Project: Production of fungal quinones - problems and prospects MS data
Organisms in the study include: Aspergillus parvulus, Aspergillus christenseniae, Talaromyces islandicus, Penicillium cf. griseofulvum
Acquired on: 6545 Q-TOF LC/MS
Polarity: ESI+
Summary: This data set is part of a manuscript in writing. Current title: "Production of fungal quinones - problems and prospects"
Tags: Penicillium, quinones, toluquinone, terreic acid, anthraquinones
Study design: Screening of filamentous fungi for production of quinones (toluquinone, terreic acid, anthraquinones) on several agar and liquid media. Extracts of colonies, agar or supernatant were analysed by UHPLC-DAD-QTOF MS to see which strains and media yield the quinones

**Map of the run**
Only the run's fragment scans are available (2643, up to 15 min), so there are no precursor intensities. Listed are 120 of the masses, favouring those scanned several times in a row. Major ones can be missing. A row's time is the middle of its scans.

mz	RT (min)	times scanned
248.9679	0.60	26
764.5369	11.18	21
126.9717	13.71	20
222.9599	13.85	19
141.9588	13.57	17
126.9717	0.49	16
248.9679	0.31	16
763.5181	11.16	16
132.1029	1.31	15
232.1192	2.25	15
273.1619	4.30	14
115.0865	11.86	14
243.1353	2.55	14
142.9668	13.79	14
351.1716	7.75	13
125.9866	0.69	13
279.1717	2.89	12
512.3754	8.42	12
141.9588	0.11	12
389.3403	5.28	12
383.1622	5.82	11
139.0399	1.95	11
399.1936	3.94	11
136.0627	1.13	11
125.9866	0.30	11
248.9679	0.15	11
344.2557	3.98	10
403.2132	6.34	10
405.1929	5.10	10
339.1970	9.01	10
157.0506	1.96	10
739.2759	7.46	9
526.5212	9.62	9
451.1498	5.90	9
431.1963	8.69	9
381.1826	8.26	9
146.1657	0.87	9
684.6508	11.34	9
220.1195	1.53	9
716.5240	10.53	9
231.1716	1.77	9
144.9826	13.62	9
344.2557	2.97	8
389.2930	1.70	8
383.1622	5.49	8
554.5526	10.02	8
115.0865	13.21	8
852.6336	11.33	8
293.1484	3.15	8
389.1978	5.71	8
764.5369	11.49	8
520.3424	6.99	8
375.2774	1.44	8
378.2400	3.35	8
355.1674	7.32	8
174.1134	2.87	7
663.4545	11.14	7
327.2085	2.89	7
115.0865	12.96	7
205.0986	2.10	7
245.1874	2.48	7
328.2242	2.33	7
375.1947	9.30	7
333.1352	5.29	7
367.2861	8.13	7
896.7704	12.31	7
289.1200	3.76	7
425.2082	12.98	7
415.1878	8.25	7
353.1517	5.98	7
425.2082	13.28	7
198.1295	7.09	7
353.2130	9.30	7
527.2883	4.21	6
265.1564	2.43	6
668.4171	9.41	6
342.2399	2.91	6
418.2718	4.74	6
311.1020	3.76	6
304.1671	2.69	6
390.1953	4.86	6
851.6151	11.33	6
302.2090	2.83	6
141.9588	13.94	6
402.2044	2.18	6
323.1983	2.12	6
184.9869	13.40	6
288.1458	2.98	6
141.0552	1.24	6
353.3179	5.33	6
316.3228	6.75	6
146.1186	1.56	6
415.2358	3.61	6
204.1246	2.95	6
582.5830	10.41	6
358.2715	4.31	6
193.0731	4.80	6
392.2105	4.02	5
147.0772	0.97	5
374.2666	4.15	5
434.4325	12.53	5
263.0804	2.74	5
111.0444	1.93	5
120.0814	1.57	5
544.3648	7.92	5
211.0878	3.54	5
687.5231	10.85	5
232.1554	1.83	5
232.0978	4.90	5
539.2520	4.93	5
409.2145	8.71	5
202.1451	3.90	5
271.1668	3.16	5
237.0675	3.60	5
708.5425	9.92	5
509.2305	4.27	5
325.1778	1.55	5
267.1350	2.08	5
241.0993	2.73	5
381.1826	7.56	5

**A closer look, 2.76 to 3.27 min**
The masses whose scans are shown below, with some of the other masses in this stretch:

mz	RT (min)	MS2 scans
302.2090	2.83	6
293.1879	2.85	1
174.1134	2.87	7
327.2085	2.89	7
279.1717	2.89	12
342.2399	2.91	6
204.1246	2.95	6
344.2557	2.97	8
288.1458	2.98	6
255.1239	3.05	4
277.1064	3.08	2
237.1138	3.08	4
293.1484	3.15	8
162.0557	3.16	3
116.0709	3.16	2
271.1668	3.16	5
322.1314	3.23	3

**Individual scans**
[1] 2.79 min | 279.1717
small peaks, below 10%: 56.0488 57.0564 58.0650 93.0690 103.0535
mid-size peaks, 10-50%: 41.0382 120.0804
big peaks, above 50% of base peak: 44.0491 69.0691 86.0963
Fragments: 86.0963 C5H12N+, 69.0691 C5H9+. H-Ile-Phe, CCC(C)C(N)C(=O)NC(Cc1ccccc1)C(=O)O or a close isomer (C15H22N2O3, [M+H]+). Likely class: Carboxylic acids and derivatives.

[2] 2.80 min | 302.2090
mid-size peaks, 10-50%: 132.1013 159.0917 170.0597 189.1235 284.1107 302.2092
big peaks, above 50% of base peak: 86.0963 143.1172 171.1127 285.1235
Fragments: 189.1235 C8H17N2O3+, 171.1127 C8H15N2O2+, 159.0917 C10H11N2+, 143.1172 C7H15N2O+, 132.1013 C6H14NO2+, 86.0963 C5H12N+. Likely formula C14H27N3O4 ([M+H]+, ion C14H28N3O4+).
Candidates for C14H27N3O4 [M+H]+, with the chance of each:
  CC(C)CC(N)C(=O)NCC(=O)NC(CC(C)C)C(=O)O: 0.13
  Leu-Gly-Ile, CCC(C)C(NC(=O)CNC(=O)C(N)CC(C)C)C(=O)O: 0.08
  Ile-Gly-Leu, CCC(C)C(N)C(=O)NCC(=O)NC(CC(C)C)C(=O)O: 0.07
  Ile-Gly-Ile, CCC(C)C(N)C(=O)NCC(=O)NC(C(=O)O)C(C)CC: 0.05
  none of these: 0.67

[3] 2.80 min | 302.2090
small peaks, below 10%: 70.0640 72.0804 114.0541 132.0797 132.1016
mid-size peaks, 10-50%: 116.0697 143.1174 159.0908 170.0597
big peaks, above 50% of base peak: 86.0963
Peaks explained: 159.0908 C10H11N2+, 143.1174 C7H15N2O+, 132.1016 C6H14NO2+, 116.0697 C5H10NO2+, 86.0963 C5H12N+, 70.0640 C4H8N+. Likely formula C14H27N3O4 ([M+H]+, ion C14H28N3O4+).
Candidates for C14H27N3O4 [M+H]+, with the chance of each:
  CC(C)CC(N)C(=O)NCC(=O)NC(CC(C)C)C(=O)O: 0.13
  Leu-Gly-Ile, CCC(C)C(NC(=O)CNC(=O)C(N)CC(C)C)C(=O)O: 0.08
  Ile-Gly-Leu, CCC(C)C(N)C(=O)NCC(=O)NC(CC(C)C)C(=O)O: 0.07
  Ile-Gly-Ile, CCC(C)C(N)C(=O)NCC(=O)NC(C(=O)O)C(C)CC: 0.05
  none of these: 0.67

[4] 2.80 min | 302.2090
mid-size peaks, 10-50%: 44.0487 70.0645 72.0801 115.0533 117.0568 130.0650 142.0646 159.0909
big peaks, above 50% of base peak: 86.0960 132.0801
Likely formula C14H27N3O4 ([M+H]+, ion C14H28N3O4+). This scan alone may not settle the call.
Candidates for C14H27N3O4 [M+H]+, with the chance of each:
  Gly-Ile-Ile, CCC(C)C(NC(=O)C(NC(=O)CN)C(C)CC)C(=O)O: 0.11
  none of these: 0.89

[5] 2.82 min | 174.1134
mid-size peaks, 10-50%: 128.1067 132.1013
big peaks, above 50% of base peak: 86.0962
Losses from the precursor: C2H2O to 132.1013, CH2O2 to 128.1067. Fragments: 132.1013 C6H14NO2+, 128.1067 C7H14NO+, 86.0962 C5H12N+. [M+H]+ of C8H15NO3; a weak lead is N-acetyl-l-leucine, CC(=O)NC(CC(C)C)C(=O)O or something close to it.

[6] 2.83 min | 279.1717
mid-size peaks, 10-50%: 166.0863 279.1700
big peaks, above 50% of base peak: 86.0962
Assigned ions: 166.0863 C9H12NO2+, 86.0962 C5H12N+. Likely formula C15H22N2O3 ([M+H]+, ion C15H23N2O3+).
Candidates for C15H22N2O3 [M+H]+, with the chance of each:
  H-Leu-Phe-OH, CC(C)CC(N)C(=O)NC(Cc1ccccc1)C(=O)O: 0.13
  H-Ile-Phe, CCC(C)C(N)C(=O)NC(Cc1ccccc1)C(=O)O: 0.04
  none of these: 0.83

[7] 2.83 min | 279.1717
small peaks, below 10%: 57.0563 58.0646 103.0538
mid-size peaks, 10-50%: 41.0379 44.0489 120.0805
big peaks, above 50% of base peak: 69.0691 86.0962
Fragments: 120.0805 C8H10N+, 86.0962 C5H12N+, 69.0691 C5H9+, 44.0489 C2H6N+. H-Ile-Phe, CCC(C)C(N)C(=O)NC(Cc1ccccc1)C(=O)O or a close isomer (C15H22N2O3, [M+H]+).

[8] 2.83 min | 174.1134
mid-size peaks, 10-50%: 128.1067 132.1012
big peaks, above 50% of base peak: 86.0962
Losses from the precursor: C2H2O to 132.1012, CH2O2 to 128.1067. Assigned ions: 132.1012 C6H14NO2+, 86.0962 C5H12N+. [M+H]+ of C8H15NO3; a weak lead is N-acetyl-l-leucine, CC(=O)NC(CC(C)C)C(=O)O or something close to it.

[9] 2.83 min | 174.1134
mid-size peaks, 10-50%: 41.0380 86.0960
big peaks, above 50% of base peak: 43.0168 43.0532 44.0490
Marker ions: 86.0960 leucine/isoleucine immonium. [M+H]+ of N-acetyl-l-leucine (C8H15NO3); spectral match. CC(=O)NC(CC(C)C)C(=O)O A positional isomer or stereoisomer could give the same spectrum.

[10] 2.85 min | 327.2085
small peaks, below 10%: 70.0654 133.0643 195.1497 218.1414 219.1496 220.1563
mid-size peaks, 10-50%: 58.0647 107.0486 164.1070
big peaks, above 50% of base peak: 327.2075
Fragment formulas: 219.1496 C13H19N2O+, 164.1070 C10H14NO+, 133.0643 C9H9O+, 107.0486 C7H7O+, 70.0654 C4H8N+, 58.0647 C3H8N+. Ion formula C20H27N2O2+; adduct and structure open.

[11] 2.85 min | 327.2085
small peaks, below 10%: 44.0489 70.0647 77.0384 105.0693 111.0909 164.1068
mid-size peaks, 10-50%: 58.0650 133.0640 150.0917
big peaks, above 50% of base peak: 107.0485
Assigned ions: 107.0485 C7H7O+, 58.0650 C3H8N+. [M+H]+ of C20H26N2O2; best candidate, uncertain: CN1CC(Cc2ccc(O)cc2)N(C)CC1Cc1ccc(O)cc1.
Candidates for C20H26N2O2 [M+H]+, with the chance of each:
  CN1CC(Cc2ccc(O)cc2)N(C)CC1Cc1ccc(O)cc1: 0.64
  none of these: 0.36

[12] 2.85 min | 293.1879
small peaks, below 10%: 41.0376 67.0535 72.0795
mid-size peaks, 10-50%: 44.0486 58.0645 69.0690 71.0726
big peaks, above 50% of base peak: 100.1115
Assigned ions: 100.1115 C6H14N+, 69.0690 C5H9+, 58.0645 C3H8N+, 44.0486 C2H6N+. Likely formula C16H24N2O3 ([M+H]+, ion C16H25N2O3+). Likely class: Carboxylic acids and derivatives.
Candidates for C16H24N2O3 [M+H]+, with the chance of each:
  CCC(C)C(NC)C(=O)NC(Cc1ccccc1)C(=O)O (in silico): 0.18
  none of these: 0.82

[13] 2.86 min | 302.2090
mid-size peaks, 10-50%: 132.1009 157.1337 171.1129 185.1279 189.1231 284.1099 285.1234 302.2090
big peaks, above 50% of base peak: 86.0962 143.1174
Fragments: 189.1231 C8H17N2O3+, 171.1129 C8H15N2O2+, 157.1337 C8H17N2O+, 143.1174 C7H15N2O+, 132.1009 C6H14NO2+, 86.0962 C5H12N+. Likely formula C14H27N3O4 ([M+H]+, ion C14H28N3O4+).
Candidates for C14H27N3O4 [M+H]+, with the chance of each:
  Gly-Ile-Ile, CCC(C)C(NC(=O)C(NC(=O)CN)C(C)CC)C(=O)O: 0.14
  none of these: 0.86

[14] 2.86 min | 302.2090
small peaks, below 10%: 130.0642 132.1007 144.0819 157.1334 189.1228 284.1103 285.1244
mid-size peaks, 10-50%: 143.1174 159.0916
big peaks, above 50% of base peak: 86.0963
Assigned ions: 189.1228 C8H17N2O3+, 159.0916 C10H11N2+, 157.1334 C8H17N2O+, 143.1174 C7H15N2O+, 132.1007 C6H14NO2+, 86.0963 C5H12N+. Likely formula C14H27N3O4 ([M+H]+, ion C14H28N3O4+).
Candidates for C14H27N3O4 [M+H]+, with the chance of each:
  CC(C)CC(N)C(=O)NCC(=O)NC(CC(C)C)C(=O)O: 0.13
  Leu-Gly-Ile, CCC(C)C(NC(=O)CNC(=O)C(N)CC(C)C)C(=O)O: 0.08
  Ile-Gly-Leu, CCC(C)C(N)C(=O)NCC(=O)NC(CC(C)C)C(=O)O: 0.07
  Ile-Gly-Ile, CCC(C)C(N)C(=O)NCC(=O)NC(C(=O)O)C(C)CC: 0.05
  none of these: 0.67

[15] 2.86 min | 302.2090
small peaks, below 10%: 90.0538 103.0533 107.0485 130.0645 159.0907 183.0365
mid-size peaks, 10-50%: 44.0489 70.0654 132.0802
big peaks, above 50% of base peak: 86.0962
Likely formula C14H27N3O4 ([M+H]+, ion C14H28N3O4+).
Candidates for C14H27N3O4 [M+H]+, with the chance of each:
  CC(C)CC(N)C(=O)NCC(=O)NC(CC(C)C)C(=O)O: 0.14
  Leu-Ala-Val, CC(C)CC(N)C(=O)NC(C)C(=O)NC(C(=O)O)C(C)C: 0.14
  Leu-Gly-Ile, CCC(C)C(NC(=O)CNC(=O)C(N)CC(C)C)C(=O)O: 0.11
  Ile-Gly-Ile, CCC(C)C(N)C(=O)NCC(=O)NC(C(=O)O)C(C)CC: 0.10
  Ile-Gly-Leu, CCC(C)C(N)C(=O)NCC(=O)NC(CC(C)C)C(=O)O: 0.06
  none of these: 0.45

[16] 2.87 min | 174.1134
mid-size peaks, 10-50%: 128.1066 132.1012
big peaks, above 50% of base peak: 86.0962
Losses from the precursor: C2H2O to 132.1012, CH2O2 to 128.1066. [M+H]+ of C8H15NO3; a weak lead is N-acetyl-l-leucine, CC(=O)NC(CC(C)C)C(=O)O or something close to it.

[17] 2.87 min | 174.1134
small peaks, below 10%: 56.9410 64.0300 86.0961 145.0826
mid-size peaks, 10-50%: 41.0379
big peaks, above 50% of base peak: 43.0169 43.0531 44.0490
Peaks explained: 44.0490 C2H6N+, 43.0531 C3H7+, 43.0169 C2H3O+, 41.0379 C3H5+. Level 2: N-acetyl-l-leucine | C8H15NO3 | [M+H]+ | CC(=O)NC(CC(C)C)C(=O)O No standard was run, so an isomer is possible.

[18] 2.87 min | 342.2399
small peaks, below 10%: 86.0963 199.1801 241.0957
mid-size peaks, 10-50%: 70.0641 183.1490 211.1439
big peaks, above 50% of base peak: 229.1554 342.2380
Fragments: 229.1554 C11H21N2O3+, 211.1439 C11H19N2O2+, 183.1490 C10H19N2O+. Level 2: diprotin A | C17H31N3O4 | [M+H]+ | CCC(C)C(N)C(=O)N1CCCC1C(=O)NC(C(=O)O)C(C)CC A positional isomer or stereoisomer could give the same spectrum.

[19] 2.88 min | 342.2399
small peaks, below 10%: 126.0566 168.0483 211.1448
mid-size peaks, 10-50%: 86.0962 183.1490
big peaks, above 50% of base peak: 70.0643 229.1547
Characteristic ions: 86.0962 leucine/isoleucine immonium, 70.0643 pyrrolinium (proline/pyrrolidine immonium). C17H31N3O4, seen as [M+H]+. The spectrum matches diprotin A, C(C)C(C)C(N)C(=O)N1CCCC1C(=O)NC(C(=O)O)C(C)CC (MSI level 2). Isomers are not excluded.

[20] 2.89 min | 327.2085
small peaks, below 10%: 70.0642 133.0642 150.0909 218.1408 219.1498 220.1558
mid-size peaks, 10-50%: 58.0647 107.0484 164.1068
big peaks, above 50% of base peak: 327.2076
Ion formula C20H27N2O2+; adduct and structure open.

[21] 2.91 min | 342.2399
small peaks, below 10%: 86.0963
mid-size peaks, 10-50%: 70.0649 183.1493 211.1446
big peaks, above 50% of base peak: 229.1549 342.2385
Peaks explained: 229.1549 C11H21N2O3+, 211.1446 C11H19N2O2+, 183.1493 C10H19N2O+, 70.0649 C4H8N+. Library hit: diprotin A; C17H31N3O4; [M+H]+; CCC(C)C(N)C(=O)N1CCCC1C(=O)NC(C(=O)O)C(C)CC. Regioisomers cannot be ruled out by MS2.

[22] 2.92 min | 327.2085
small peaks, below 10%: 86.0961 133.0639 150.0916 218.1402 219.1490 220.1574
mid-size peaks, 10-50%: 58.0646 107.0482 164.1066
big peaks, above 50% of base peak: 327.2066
Assigned ions: 107.0482 C7H7O+, 58.0646 C3H8N+. Ion formula C20H27N2O2+; adduct and structure open.

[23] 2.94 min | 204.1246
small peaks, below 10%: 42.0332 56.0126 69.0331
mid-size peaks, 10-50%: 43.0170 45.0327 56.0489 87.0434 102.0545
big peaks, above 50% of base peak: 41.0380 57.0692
Assigned ions: 87.0434 C4H7O2+, 57.0692 C4H9+, 56.0489 C3H6N+, 45.0327 C2H5O+, 43.0170 C2H3O+, 41.0380 C3H5+. Ion formula C9H18NO4+; adduct and structure open.

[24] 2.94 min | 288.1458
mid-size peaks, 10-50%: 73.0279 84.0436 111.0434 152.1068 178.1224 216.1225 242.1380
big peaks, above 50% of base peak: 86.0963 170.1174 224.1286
Likely formula C13H21NO6 ([M+H]+, ion C13H22NO6+). Likely class: Carboxylic acids and derivatives.

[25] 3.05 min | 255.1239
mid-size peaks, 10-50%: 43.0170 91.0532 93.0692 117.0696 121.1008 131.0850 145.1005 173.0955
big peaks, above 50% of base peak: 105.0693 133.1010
Fragment formulas: 145.1005 C11H13+, 133.1010 C10H13+, 105.0693 C8H9+. Likely formula C13H18O5 ([M+H]+, ion C13H19O5+).

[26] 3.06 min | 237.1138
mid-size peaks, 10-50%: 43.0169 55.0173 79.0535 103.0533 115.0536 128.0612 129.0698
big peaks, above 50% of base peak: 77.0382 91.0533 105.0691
Comes out with scan 25, and together they fit one molecule, C13H18O5, as [M+H]+ there and [M+H-H2O]+ here. The ion is then C13H17O4+.

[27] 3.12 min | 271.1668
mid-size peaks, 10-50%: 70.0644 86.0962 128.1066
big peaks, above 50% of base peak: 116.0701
Assigned product ions: 128.1066 C7H14NO+, 116.0701 C5H10NO2+, 86.0962 C5H12N+, 70.0644 C4H8N+. Likely formula C13H22N2O4 ([M+H]+, ion C13H23N2O4+).
Candidates for C13H22N2O4 [M+H]+, with the chance of each:
  CC(=O)NC(CC(C)C)C(=O)N1CCCC1C(=O)O: 0.10
  CCC(C)C(NC(C)=O)C(=O)N1CCCC1C(=O)O (in silico): 0.07
  none of these: 0.83

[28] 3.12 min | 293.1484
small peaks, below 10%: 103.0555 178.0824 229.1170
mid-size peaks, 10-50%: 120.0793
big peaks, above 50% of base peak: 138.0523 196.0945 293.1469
Appears at about the same time as scan 27, and together they fit one molecule, C13H22N2O4, as [M+H]+ there and [M+Na]+ here. The ion is then C13H22N2NaO4+.
Candidates for C13H22N2O4 [M+Na]+, with the chance of each:
  CCC(C)C(NC(C)=O)C(=O)N1CCCC1C(=O)O (in silico): 0.06
  CC(=O)NC(CC(C)C)C(=O)N1CCCC1C(=O)O: 0.04
  none of these: 0.90

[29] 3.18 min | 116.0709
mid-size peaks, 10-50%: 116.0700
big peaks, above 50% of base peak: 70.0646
Losses from the precursor: CH2O2 to 70.0646. Likely formula C5H9NO2 ([M+H]+, ion C5H10NO2+).
Candidates for C5H9NO2 [M+H]+, with the chance of each:
  Proline, O=C(O)C1CCCN1: 0.34
  none of these: 0.66

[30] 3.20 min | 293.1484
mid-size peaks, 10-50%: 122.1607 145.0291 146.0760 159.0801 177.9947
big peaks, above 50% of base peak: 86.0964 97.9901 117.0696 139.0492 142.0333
Appears at about the same time as scan 27, and together they fit one molecule, C13H22N2O4, as [M+H]+ there and [M+Na]+ here. That would make the ion C13H22N2NaO4+.

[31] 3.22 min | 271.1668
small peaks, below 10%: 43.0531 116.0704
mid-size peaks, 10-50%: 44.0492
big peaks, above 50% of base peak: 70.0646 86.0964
Assigned ions: 116.0704 C5H10NO2+, 86.0964 C5H12N+, 70.0646 C4H8N+, 44.0492 C2H6N+. Likely formula C13H22N2O4 ([M+H]+, ion C13H23N2O4+).
Candidates for C13H22N2O4 [M+H]+, with the chance of each:
  CCC(C)C(NC(C)=O)C(=O)N1CCCC1C(=O)O (in silico): 0.18
  none of these: 0.82

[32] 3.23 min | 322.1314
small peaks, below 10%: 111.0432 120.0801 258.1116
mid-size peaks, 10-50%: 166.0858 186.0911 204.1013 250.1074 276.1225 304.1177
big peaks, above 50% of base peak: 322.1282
Fragment formulas: 304.1177 C16H18NO5+, 250.1074 C13H16NO4+, 166.0858 C9H12NO2+. Likely formula C16H19NO6 ([M+H]+, ion C16H20NO6+).

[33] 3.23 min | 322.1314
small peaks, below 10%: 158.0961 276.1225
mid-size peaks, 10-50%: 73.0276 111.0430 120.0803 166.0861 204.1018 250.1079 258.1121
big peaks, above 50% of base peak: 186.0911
Fragments: 258.1121 C15H16NO3+, 186.0911 C12H12NO+, 120.0803 C8H10N+. Likely formula C16H19NO6 ([M+H]+, ion C16H20NO6+).

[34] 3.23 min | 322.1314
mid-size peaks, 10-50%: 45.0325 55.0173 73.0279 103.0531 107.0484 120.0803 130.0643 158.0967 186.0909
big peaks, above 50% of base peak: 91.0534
Fragments: 130.0643 C9H8N+, 120.0803 C8H10N+, 103.0531 C8H7+, 91.0534 C7H7+. Likely formula C16H19NO6 ([M+H]+, ion C16H20NO6+).

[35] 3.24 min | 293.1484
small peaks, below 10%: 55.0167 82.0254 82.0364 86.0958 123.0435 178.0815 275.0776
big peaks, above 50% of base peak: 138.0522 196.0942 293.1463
Elutes with scan 27, and together they fit one molecule, C13H22N2O4, as [M+H]+ there and [M+Na]+ here. The ion is then C13H22N2NaO4+.
Candidates for C13H22N2O4 [M+Na]+, with the chance of each:
  CCC(C)C(NC(C)=O)C(=O)N1CCCC1C(=O)O (in silico): 0.06
  CC(=O)NC(CC(C)C)C(=O)N1CCCC1C(=O)O: 0.04
  none of these: 0.90

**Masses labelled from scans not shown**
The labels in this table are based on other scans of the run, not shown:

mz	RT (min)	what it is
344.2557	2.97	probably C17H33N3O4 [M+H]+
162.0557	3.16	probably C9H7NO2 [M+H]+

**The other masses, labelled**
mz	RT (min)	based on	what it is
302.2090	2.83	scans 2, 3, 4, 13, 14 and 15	probably C14H27N3O4 [M+H]+
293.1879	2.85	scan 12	probably C16H24N2O3 [M+H]+
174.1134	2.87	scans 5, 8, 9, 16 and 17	putatively N-acetyl-l-leucine or an isomer, C8H15NO3 [M+H]+
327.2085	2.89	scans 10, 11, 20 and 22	tentatively CN1CC(Cc2ccc(O)cc2)N(C)CC1Cc1ccc(O)cc1, C20H26N2O2 [M+H]+
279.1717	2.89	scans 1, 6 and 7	H-Ile-Phe or an isomer, C15H22N2O3 [M+H]+
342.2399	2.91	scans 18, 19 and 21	putatively diprotin A or an isomer, C17H31N3O4 [M+H]+
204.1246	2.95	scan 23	C9H18NO4+
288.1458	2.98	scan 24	probably C13H21NO6 [M+H]+
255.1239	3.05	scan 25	probably C13H18O5 [M+H]+
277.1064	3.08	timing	probably [M+Na]+ of the molecule that gives 255.1239 (C13H18O5)
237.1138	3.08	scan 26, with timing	probably [M+H-H2O]+ of the molecule that gives 255.1239 (C13H18O5)
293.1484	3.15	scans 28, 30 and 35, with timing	probably [M+Na]+ of the molecule that gives 271.1668 (C13H22N2O4)
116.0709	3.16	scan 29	probably C5H9NO2 [M+H]+
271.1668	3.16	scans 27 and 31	probably C13H22N2O4 [M+H]+
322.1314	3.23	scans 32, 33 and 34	probably C16H19NO6 [M+H]+

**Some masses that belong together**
- At 3.05 min, 3 masses probably come from one molecule, C13H18O5: 255.1239 [M+H]+, 277.1064 [M+Na]+ and 237.1138 [M+H-H2O]+.
- At 3.16 min, 2 masses probably come from one molecule, C13H22N2O4: 271.1668 [M+H]+ and 293.1484 [M+Na]+.